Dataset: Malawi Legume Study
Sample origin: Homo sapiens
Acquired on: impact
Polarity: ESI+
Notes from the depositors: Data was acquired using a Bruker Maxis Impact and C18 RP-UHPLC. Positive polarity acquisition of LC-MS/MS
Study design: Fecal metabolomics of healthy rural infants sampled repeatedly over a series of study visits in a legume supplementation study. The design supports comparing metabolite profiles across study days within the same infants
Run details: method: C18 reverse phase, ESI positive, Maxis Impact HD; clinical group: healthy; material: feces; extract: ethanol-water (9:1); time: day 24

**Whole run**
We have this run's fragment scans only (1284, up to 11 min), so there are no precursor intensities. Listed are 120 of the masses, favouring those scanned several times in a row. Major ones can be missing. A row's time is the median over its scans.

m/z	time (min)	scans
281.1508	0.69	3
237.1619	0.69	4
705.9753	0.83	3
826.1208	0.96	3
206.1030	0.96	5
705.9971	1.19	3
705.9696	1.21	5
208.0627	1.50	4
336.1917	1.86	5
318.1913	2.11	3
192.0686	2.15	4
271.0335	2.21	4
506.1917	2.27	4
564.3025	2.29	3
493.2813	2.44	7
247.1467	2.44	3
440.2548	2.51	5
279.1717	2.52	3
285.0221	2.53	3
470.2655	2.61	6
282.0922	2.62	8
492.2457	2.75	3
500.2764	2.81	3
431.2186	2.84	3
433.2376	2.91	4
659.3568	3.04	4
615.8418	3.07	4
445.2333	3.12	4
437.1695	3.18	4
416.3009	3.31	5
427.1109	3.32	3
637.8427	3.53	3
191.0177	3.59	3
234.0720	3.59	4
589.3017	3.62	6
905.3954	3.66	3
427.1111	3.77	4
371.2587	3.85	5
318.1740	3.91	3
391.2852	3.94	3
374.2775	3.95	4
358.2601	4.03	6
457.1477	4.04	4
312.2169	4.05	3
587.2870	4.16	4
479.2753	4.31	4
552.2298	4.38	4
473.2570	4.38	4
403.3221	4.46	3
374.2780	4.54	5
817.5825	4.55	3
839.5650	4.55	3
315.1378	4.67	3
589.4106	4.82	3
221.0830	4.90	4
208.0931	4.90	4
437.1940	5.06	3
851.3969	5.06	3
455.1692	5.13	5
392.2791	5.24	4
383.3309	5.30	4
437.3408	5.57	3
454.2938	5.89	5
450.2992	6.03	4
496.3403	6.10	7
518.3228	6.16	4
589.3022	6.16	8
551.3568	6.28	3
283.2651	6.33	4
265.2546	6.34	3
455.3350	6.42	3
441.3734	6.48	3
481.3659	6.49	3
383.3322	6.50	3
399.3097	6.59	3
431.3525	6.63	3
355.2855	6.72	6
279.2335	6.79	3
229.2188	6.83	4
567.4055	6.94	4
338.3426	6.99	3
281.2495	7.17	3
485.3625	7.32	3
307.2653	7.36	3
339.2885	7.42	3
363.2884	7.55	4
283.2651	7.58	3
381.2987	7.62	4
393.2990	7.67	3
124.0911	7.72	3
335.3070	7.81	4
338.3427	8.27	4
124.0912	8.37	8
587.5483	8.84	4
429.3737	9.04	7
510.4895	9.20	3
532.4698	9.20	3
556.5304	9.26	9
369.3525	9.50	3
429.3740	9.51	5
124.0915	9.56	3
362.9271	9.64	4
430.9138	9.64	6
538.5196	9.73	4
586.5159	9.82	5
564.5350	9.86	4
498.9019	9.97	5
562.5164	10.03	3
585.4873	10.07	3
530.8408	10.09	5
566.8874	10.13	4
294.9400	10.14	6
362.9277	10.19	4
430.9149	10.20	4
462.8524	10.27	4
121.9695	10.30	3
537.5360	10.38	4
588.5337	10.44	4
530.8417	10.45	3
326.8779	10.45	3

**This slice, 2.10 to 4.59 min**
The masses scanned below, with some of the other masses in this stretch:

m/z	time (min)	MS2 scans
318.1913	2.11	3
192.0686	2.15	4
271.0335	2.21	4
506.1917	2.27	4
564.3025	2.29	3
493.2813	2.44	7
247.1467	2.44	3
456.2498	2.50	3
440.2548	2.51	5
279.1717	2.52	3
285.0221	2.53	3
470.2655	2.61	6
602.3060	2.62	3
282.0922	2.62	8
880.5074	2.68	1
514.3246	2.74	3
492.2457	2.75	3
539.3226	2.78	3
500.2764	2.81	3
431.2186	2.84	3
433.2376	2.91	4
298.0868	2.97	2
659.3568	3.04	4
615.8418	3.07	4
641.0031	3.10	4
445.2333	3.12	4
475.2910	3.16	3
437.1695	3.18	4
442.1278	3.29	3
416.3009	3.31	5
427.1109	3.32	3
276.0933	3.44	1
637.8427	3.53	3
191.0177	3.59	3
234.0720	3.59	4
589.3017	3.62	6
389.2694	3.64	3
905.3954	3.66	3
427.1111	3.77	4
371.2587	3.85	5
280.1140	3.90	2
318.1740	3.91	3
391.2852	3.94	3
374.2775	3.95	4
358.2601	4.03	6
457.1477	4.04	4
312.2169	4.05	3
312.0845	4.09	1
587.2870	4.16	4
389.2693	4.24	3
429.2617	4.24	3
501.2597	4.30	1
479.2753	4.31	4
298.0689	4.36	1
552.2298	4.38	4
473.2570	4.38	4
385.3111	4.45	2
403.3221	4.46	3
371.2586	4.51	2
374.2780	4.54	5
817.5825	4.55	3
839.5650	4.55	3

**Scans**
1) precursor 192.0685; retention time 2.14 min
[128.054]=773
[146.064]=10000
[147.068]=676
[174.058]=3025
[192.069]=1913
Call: C7H14NO3S+; most likely C7H13NO3S as [M+H]+. No structure assigned.
Peaks: 128.054 = C6H10NS+ (CH2O2 + H2O lost); 146.064 = C6H12NOS+ (CH2O2 lost); 174.058 = C7H12NO2S+ (H2O lost); 192.069 = C7H14NO3S+ precursor

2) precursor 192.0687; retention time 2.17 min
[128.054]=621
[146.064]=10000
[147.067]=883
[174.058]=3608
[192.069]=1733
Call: C7H14NO3S+; most likely C7H13NO3S as [M+H]+. No structure assigned.
Peaks: 128.054 = C6H10NS+ (CH2O2 + H2O lost); 146.064 = C6H12NOS+ (CH2O2 lost); 174.058 = C7H12NO2S+ (H2O lost); 192.069 = C7H14NO3S+ precursor

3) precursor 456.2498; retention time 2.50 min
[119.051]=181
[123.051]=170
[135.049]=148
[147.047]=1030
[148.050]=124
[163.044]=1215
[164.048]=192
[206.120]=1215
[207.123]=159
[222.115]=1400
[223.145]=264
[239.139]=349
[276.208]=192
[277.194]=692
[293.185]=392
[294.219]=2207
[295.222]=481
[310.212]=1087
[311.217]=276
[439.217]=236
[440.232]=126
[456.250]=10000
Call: C25H34N3O5+; most likely C25H33N3O5 as [M+H]+. No structure assigned.
Peaks: 223.145 = C12H19N2O2+; 239.139 = C12H19N2O3+; 276.208 = C16H26N3O+; 277.194 = C21H25+; 293.185 = C16H25N2O3+; 310.212 = C16H28N3O3+; 456.250 = C25H34N3O5+ precursor

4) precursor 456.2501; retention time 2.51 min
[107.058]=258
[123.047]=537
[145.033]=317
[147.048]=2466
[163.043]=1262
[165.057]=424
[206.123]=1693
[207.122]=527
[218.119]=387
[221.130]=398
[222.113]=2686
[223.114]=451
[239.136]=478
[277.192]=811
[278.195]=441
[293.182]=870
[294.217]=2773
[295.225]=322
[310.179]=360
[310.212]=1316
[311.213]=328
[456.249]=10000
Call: C25H34N3O5+; most likely C25H33N3O5 as [M+H]+. No structure assigned.
Peaks: 218.119 = C13H16NO2+; 221.130 = C12H17N2O2+; 222.113 = C12H16NO3+; 277.192 = C16H25N2O2+; 278.195 = C13H28NO5+; 294.217 = C16H28N3O2+; 310.212 = C16H28N3O3+; 456.249 = C25H34N3O5+ precursor

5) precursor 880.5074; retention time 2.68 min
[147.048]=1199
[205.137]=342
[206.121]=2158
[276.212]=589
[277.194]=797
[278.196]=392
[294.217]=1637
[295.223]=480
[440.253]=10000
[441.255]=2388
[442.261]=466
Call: Tentative composition C50H67N6O8+. What was isolated is the M+1 isotope of that ion.

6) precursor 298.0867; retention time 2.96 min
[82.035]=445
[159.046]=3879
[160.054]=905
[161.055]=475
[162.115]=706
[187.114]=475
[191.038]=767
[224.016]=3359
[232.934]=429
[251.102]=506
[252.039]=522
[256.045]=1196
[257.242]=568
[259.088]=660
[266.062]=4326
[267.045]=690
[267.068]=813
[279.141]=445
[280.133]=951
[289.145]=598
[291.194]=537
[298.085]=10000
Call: Composition C12H16N3O4S+; not identified further.

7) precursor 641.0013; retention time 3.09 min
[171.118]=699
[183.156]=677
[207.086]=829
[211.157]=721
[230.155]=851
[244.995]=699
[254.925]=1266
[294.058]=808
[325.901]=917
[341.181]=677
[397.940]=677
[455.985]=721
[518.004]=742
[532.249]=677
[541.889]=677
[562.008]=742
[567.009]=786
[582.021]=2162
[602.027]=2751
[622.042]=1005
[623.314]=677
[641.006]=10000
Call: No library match. No formula scored well. By mass alone: 171.118 C13H15+.

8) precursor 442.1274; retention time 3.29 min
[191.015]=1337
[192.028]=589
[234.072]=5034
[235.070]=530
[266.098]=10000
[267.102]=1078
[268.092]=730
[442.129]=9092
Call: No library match. Formula candidates: C18H24N3O8S+, score 0.15. Mass differences fit C6H8O6 to 266.098.

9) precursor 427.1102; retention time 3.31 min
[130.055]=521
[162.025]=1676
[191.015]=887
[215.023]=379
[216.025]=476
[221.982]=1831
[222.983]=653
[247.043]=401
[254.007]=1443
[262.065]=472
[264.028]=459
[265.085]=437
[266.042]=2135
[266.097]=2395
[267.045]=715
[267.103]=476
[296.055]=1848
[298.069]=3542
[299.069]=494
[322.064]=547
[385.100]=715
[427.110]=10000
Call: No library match. No formula scored well. Mass differences fit C2H2O to 385.100, C5H7NO3 to 298.069.

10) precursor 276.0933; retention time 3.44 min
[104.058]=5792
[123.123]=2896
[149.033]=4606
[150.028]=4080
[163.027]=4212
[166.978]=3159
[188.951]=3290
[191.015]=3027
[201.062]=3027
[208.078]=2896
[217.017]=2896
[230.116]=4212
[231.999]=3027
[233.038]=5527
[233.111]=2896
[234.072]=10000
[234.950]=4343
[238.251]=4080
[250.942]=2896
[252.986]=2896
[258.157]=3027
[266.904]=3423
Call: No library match. No formula scored well. Mass differences fit C2H5NO2 to 201.062.

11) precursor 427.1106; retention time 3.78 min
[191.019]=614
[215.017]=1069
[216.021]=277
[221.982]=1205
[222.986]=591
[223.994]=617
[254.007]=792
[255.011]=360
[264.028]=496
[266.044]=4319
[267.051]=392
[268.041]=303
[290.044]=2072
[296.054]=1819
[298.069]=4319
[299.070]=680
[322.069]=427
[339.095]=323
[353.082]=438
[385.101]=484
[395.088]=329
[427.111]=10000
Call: Reads as metal adduct ion.

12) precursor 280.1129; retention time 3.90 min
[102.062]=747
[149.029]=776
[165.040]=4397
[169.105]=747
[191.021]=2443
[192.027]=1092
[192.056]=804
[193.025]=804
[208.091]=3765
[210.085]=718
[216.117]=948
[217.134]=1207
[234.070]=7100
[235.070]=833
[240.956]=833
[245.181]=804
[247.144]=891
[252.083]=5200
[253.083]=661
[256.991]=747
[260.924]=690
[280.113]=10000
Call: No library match. No formula scored well. Mass differences fit C2H6O to 234.070.

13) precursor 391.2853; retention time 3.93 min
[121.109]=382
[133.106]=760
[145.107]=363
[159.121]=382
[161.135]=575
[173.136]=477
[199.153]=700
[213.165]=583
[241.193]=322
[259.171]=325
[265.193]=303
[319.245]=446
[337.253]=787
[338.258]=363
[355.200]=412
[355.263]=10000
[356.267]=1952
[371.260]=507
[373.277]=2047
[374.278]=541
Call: Composition C24H39O4+; not identified further. A better scan would help confirm this.
Peaks: 213.165 = C16H21+; 337.253 = C24H33O+ (3 H2O lost); 355.263 = C24H35O2+ (2 H2O lost); 373.277 = C24H37O3+ (H2O lost)

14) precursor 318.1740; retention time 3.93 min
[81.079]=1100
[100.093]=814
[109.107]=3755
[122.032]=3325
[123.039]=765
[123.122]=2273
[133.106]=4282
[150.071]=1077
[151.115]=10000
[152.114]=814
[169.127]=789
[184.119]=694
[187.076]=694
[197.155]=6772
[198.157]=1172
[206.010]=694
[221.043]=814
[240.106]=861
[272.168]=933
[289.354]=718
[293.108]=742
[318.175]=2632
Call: Tentative composition C15H28NO4S+. Much of the strong signal is not assigned to this ion.

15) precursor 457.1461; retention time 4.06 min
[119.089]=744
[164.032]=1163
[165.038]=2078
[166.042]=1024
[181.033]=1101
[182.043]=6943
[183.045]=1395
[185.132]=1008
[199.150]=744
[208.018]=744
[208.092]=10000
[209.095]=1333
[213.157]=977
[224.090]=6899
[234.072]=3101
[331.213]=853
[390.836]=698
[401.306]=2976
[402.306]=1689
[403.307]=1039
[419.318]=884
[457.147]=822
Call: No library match. No formula scored well.

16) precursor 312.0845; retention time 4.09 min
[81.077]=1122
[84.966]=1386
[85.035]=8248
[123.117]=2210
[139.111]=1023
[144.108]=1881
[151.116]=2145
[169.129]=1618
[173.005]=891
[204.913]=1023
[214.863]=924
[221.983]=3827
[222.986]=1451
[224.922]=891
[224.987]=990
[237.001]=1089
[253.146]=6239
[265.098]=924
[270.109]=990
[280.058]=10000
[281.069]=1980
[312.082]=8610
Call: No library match. No formula scored well. Mass differences fit CH4O to 280.058.

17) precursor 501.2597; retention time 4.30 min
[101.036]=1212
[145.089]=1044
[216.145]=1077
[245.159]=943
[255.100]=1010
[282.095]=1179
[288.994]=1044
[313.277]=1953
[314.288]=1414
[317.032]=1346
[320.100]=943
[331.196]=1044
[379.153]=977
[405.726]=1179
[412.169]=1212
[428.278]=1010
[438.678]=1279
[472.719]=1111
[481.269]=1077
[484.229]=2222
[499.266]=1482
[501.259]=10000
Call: Tentative composition C25H38N2NaO7+. This ion alone may not settle the call.
Peaks: 484.229 = C25H35NNaO7+ (NH3 lost); 501.259 = C25H38N2NaO7+ precursor

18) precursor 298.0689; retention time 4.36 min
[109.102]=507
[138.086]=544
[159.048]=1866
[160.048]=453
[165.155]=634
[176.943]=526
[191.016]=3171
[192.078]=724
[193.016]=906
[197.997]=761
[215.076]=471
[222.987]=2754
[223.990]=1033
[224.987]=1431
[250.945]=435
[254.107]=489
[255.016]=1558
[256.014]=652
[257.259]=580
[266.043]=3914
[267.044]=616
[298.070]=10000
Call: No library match. No formula scored well. Mass differences fit CH4O to 266.043.

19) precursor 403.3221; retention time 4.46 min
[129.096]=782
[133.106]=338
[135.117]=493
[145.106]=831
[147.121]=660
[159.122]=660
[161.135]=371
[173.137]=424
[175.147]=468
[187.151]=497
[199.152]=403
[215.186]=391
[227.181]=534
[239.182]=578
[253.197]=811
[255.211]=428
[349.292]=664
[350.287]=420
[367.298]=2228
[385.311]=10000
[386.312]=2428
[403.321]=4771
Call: Composition C26H43O3+; not identified further. A better scan would help confirm this.
Chance of each structure for C26H42O3 [M+H]+: CC(=O)C12CCCCC1CC1C3CC(C)C4(O)CC(O)CCC4(C)C3CCC12C: 19%; CC(CCCC(C)(C)O)C1CCC2C(C=CC3=CC(O)CC(O)C3)=CCCC21C: 17%; CC(CCCC(C)(C)O)C1CCC2C(=CC=C3CC(O)CCC3=O)CCCC21C: 8%; not listed: 56%
Peaks: 135.117 = C10H15+; 175.147 = C13H19+; 227.181 = C17H23+; 255.211 = C19H27+; 349.292 = C26H37+ (3 H2O lost); 367.298 = C26H39O+ (2 H2O lost); 385.311 = C26H41O2+ (H2O lost); 403.321 = C26H43O3+ precursor

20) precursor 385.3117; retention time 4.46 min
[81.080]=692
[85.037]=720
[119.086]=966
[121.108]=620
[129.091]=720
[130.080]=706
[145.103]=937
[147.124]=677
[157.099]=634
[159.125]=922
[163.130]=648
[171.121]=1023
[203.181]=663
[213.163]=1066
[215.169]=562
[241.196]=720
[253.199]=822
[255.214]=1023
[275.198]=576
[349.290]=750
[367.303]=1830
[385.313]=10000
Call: Tentative composition C26H41O2+. A better scan would help confirm this.

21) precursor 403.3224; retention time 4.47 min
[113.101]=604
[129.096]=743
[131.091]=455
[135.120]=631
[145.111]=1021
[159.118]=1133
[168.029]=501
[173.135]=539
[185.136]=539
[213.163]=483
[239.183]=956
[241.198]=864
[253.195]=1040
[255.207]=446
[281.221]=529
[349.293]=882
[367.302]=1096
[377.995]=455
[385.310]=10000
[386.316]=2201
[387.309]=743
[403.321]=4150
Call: C26H43O3+; most likely C26H42O3 as [M+H]+. No structure assigned.
Peaks: 159.118 = C12H15+; 213.163 = C16H21+; 367.302 = C26H39O+ (2 H2O lost); 385.310 = C26H41O2+ (H2O lost); 403.321 = C26H43O3+ precursor

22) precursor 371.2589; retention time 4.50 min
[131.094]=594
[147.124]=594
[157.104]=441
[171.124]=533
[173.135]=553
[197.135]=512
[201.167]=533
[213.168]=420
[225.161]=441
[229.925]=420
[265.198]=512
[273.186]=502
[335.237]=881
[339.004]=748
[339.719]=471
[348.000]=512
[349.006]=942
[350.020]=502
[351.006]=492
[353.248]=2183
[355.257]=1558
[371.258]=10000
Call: Composition C24H35O3+; not identified further.

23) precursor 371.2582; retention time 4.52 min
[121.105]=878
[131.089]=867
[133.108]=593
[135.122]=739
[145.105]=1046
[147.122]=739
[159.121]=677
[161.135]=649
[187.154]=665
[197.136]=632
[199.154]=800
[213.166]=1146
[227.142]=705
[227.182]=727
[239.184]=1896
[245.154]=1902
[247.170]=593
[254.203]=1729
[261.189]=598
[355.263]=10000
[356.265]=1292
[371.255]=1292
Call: Composition C24H35O3+; not identified further. A better scan would help confirm this.

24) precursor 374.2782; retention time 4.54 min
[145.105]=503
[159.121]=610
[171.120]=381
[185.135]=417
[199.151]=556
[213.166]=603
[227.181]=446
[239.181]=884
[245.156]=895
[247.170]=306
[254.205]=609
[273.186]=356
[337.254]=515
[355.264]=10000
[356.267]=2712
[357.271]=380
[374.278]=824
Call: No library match. Formula candidates: C22H36N3O2+, score 0.22.

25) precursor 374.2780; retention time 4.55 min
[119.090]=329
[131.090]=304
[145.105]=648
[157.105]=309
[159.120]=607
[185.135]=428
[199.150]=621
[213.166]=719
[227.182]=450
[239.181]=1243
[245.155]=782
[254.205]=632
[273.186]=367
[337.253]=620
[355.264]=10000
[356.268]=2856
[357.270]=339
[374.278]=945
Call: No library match. Formula candidates: C22H36N3O2+, score 0.62. Top candidate: [M+H]+ of C22H35N3O2. If C22H36N3O2+: fragment formulas: 245.155 C16H21O2+, 239.181 C18H23+.

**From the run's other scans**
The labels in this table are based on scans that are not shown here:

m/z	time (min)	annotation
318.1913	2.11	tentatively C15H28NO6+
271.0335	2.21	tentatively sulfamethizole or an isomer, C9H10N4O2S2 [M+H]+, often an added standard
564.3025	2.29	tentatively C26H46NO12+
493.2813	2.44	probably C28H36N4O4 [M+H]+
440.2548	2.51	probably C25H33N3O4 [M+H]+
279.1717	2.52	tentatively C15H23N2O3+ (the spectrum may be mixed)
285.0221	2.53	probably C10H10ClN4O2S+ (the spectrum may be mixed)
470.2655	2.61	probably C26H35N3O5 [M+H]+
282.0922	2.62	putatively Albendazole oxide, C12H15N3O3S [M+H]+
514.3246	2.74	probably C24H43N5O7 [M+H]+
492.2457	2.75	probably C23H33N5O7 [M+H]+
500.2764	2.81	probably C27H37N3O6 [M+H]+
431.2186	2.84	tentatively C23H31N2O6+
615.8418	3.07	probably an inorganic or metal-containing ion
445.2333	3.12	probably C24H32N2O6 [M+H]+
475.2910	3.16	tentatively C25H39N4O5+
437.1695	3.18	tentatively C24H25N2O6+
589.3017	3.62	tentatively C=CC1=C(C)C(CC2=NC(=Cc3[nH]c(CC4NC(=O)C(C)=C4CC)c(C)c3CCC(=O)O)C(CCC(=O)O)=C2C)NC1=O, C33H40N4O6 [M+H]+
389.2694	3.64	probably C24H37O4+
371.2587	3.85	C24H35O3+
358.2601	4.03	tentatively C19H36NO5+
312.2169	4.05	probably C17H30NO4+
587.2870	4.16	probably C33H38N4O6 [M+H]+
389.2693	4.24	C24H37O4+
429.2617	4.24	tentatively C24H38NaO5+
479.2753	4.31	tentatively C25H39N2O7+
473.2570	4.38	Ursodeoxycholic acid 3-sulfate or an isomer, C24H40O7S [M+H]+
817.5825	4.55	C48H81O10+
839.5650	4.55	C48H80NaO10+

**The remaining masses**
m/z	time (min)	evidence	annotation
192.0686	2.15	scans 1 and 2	probably C7H13NO3S [M+H]+
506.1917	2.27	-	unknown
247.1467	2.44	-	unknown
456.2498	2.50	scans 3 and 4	probably C25H33N3O5 [M+H]+
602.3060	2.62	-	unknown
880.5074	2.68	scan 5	perhaps an isotope peak of C50H67N6O8+
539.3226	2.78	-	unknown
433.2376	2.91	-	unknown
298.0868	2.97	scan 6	probably C12H16N3O4S+
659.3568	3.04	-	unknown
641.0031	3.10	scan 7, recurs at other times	unknown (perhaps background, or a peak's tail)
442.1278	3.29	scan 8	unknown
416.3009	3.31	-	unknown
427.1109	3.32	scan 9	unknown
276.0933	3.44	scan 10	unknown
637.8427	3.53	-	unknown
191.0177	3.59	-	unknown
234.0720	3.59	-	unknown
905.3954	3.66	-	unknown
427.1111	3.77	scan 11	probably a metal adduct ion
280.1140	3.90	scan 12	unknown
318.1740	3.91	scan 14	tentatively C15H28NO4S+ (the spectrum may be mixed)
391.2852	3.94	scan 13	probably C24H39O4+
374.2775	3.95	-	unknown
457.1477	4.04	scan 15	unknown
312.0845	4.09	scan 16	unknown
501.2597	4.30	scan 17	tentatively C25H38N2NaO7+
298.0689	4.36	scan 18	unknown
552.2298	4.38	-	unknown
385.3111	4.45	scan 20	tentatively C26H41O2+
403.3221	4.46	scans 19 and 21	probably C26H42O3 [M+H]+
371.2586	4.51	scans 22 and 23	probably C24H35O3+
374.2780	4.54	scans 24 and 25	unknown